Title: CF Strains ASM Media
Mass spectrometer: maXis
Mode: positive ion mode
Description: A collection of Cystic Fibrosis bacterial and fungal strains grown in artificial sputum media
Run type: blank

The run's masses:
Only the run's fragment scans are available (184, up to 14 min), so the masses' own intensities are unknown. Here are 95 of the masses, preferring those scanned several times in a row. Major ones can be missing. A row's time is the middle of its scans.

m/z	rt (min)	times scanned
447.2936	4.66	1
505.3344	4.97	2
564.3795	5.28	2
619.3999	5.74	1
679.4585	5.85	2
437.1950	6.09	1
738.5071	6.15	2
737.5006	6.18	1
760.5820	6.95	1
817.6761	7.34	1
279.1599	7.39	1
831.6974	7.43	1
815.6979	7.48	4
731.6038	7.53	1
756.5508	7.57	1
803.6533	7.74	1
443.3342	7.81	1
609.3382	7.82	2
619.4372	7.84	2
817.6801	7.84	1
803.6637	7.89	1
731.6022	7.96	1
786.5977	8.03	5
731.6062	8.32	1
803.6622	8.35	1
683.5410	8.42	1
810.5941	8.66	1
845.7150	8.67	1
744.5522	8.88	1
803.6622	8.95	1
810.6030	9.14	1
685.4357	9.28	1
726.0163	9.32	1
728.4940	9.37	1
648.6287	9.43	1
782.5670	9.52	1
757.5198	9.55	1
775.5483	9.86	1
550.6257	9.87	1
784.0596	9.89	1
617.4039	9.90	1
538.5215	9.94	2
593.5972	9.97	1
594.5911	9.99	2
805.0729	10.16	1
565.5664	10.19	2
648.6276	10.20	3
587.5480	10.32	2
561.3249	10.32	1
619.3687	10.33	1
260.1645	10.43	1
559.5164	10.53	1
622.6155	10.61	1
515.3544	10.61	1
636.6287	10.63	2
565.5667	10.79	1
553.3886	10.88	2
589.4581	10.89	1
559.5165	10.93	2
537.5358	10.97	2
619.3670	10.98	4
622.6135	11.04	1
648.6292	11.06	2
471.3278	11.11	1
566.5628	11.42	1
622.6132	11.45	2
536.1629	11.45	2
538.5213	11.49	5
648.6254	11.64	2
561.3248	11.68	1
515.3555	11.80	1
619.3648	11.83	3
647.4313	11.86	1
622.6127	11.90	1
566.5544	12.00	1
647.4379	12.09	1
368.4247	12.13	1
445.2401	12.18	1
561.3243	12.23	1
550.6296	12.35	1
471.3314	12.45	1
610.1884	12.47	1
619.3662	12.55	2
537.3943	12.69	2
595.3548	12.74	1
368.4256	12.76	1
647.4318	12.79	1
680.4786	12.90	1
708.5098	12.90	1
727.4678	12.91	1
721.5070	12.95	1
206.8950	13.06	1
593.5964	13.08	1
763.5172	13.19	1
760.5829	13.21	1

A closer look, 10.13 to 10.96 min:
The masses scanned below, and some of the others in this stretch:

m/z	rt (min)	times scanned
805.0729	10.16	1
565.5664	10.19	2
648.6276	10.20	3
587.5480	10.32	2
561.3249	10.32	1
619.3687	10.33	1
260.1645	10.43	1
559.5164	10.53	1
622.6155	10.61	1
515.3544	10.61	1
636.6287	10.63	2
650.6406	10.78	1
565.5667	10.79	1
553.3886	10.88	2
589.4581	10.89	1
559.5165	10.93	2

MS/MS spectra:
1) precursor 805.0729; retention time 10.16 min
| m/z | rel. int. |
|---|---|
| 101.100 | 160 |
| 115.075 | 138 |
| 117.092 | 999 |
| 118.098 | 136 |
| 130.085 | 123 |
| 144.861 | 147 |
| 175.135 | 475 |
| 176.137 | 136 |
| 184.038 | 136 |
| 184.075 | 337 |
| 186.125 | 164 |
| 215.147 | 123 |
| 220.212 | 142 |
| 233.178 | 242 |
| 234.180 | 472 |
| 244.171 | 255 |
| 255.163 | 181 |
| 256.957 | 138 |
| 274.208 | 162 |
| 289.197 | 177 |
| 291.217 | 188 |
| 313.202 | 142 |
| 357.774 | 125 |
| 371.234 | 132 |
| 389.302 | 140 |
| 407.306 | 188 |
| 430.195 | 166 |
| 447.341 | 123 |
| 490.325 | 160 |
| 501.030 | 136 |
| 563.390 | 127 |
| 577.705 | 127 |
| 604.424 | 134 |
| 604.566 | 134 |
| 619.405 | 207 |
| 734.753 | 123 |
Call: Low-mass fragments fit 117.092 C6H13O2+. No formula scored well. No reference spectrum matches.

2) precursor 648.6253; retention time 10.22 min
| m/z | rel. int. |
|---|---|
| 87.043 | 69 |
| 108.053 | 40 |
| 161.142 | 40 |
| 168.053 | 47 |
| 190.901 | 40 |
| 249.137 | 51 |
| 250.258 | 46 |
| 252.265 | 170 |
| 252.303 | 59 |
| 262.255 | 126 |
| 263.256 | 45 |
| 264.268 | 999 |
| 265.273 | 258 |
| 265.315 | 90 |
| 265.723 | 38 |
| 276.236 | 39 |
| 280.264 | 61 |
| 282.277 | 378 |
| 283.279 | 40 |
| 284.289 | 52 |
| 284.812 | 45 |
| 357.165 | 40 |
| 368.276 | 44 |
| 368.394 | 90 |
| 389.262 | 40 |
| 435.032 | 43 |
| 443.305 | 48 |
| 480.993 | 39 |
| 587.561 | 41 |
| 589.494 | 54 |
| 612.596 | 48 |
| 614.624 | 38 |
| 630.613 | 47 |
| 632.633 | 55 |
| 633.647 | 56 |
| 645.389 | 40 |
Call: Likely the lipid Cer 42:2;O2 (C42H81NO3, [M+H]+). Confidence 0.74.
Fragment ions: 87.043 = C4H7O2+ | 264.268 = C18H34N+ | 280.264 = C18H34NO+ | 282.277 = C18H36NO+

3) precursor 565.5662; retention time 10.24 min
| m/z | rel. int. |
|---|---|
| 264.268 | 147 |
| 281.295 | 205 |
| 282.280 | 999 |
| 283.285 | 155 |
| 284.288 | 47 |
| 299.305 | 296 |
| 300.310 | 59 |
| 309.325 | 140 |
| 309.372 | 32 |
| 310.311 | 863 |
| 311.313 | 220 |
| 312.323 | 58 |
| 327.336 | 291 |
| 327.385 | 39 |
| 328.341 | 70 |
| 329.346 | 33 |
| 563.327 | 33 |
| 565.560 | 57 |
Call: Likely N-[2-(hexadecanoylamino)ethyl]octadecanamide, CCCCCCCCCCCCCCCCCC(=O)NCCNC(=O)CCCCCCCCCCCCCCC or a close isomer (C36H72N2O2, [M+H]+). Confidence 0.71.
Fragment ions: 264.268 = C18H34N+ | 281.295 = C18H37N2+ | 282.280 = C18H36NO+ | 299.305 = C18H39N2O+ | 309.325 = C20H41N2+ | 310.311 = C20H40NO+ | 327.336 = C20H43N2O+

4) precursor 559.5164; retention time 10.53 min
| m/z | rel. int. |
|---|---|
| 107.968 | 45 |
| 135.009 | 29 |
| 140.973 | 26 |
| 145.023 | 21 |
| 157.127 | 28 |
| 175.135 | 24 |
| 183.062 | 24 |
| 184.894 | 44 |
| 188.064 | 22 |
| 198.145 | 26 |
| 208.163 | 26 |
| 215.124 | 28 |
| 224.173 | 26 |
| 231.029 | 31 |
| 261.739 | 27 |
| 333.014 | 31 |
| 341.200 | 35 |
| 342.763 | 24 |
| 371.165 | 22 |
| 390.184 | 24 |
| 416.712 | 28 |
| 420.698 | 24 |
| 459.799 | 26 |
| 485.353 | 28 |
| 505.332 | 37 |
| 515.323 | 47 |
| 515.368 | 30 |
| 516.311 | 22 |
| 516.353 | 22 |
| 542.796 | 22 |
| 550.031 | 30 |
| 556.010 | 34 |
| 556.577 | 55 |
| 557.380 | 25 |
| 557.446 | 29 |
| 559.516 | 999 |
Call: The ion is C34H68N2NaO2+. Another ion of the same compound would help confirm this.

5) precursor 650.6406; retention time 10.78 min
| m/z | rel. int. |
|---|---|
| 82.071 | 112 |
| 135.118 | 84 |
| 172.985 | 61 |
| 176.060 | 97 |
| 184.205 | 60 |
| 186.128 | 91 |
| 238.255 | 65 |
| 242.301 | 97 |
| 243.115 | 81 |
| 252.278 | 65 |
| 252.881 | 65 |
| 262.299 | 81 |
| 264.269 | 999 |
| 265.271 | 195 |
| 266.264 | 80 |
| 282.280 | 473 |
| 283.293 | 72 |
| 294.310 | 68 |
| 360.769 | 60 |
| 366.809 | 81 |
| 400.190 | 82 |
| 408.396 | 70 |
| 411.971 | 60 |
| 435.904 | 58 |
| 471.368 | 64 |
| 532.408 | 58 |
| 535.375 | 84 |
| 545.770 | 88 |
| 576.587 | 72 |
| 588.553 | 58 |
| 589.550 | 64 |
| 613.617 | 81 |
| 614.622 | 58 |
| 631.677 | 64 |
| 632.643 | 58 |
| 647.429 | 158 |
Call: A weak lead: Cer 42:1;O2, C42H83NO3, [M+H]+. Confidence 0.64.
Fragment ions: 184.205 = C12H26N+ | 238.255 = C16H32N+ | 264.269 = C18H34N+ | 282.280 = C18H36NO+ | 614.622 = C42H80NO+ (2 H2O lost)

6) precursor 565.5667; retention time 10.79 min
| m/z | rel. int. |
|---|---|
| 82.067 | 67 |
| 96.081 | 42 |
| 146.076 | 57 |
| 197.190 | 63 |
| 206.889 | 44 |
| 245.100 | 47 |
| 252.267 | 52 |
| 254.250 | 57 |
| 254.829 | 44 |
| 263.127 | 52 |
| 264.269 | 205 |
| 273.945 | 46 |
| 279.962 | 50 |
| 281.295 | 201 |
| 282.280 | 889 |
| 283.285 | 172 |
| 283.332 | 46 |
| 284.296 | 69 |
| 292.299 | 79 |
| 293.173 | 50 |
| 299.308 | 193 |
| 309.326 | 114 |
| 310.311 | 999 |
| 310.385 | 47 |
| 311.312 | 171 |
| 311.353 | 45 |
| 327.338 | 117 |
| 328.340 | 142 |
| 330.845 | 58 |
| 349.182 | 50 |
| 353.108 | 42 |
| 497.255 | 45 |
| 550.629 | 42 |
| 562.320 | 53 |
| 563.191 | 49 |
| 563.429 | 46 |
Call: Likely formula C36H72N2O2 ([M+H]+, ion C36H73N2O2+). Confidence 0.77.
Fragment ions: 82.067 = C5H8N+ | 96.081 = C6H10N+ | 197.190 = C13H25O+ | 252.267 = C17H34N+ | 254.250 = C16H32NO+ | 264.269 = C18H34N+ | 281.295 = C18H37N2+ | 282.280 = C18H36NO+ | 284.296 = C18H38NO+ | 292.299 = C20H38N+ | 299.308 = C18H39N2O+ | 309.326 = C20H41N2+ | 310.311 = C20H40NO+ | 327.338 = C20H43N2O+
Ranked candidates for C36H72N2O2 [M+H]+: N-[2-(hexadecanoylamino)ethyl]octadecanamide, CCCCCCCCCCCCCCCCCC(=O)NCCNC(=O)CCCCCCCCCCCCCCC: 20% | N-[4-(hexadecanoylamino)butyl]hexadecanamide, CCCCCCCCCCCCCCCC(=O)NCCCCNC(=O)CCCCCCCCCCCCCCC: 8% | something else: 72%

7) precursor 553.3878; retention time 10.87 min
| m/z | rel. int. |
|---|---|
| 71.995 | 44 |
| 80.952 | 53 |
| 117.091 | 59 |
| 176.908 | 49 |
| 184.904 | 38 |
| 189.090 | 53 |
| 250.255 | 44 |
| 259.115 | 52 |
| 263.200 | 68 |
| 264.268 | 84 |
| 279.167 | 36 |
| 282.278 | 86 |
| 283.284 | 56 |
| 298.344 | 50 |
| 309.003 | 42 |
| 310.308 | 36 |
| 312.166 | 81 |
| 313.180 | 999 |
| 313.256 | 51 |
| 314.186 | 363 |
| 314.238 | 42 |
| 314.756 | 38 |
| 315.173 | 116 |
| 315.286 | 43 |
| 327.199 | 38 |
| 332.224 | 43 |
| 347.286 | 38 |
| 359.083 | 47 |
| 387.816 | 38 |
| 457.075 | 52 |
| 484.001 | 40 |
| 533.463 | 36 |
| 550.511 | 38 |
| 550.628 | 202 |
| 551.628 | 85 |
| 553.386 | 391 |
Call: Tentatively vitamin e succinate, Cc1c(C)c2c(c(C)c1OC(=O)CCC(=O)O)CCC(C)(CCCC(C)CCCC(C)CCCC(C)C)O2 or a related isomer (C33H54O5, [M+Na]+). Confidence 0.56.
Fragment ions: 117.091 = C6H13O2+ | 553.386 = C33H54NaO5+ precursor

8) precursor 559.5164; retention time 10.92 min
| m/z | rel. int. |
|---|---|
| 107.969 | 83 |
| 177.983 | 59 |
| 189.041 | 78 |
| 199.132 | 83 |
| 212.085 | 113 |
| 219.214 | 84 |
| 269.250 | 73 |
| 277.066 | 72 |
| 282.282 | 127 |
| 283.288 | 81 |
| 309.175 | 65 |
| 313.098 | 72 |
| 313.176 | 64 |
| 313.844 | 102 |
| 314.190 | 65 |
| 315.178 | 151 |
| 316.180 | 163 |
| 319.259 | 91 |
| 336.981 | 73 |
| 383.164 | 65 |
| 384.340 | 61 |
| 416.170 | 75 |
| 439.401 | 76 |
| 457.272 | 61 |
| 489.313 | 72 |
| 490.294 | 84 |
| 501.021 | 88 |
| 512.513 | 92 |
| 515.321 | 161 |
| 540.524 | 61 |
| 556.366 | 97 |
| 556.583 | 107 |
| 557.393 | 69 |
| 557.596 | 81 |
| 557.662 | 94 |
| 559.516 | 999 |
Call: Tentative composition C34H68N2NaO2+. Another ion of the same compound would help confirm this.

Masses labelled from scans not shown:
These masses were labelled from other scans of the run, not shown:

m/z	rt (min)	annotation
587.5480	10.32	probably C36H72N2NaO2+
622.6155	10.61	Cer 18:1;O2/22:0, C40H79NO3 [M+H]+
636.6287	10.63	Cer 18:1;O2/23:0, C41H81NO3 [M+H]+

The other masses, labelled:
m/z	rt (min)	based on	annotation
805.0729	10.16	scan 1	unknown
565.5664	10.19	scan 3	likely N-[2-(hexadecanoylamino)ethyl]octadecanamide or an isomer, C36H72N2O2 [M+H]+, usually a lab contaminant
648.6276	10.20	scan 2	likely Cer 42:2;O2, C42H81NO3 [M+H]+
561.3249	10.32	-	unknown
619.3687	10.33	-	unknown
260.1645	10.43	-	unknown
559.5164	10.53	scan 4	probably C34H68N2NaO2+
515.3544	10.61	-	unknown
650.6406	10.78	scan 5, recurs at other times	tentatively Cer 42:1;O2, C42H83NO3 [M+H]+ (perhaps background, or a peak's tail)
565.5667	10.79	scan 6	probably C36H72N2O2 [M+H]+
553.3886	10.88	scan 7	tentatively vitamin e succinate or an isomer, C33H54O5 [M+Na]+
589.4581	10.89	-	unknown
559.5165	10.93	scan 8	tentatively C34H68N2NaO2+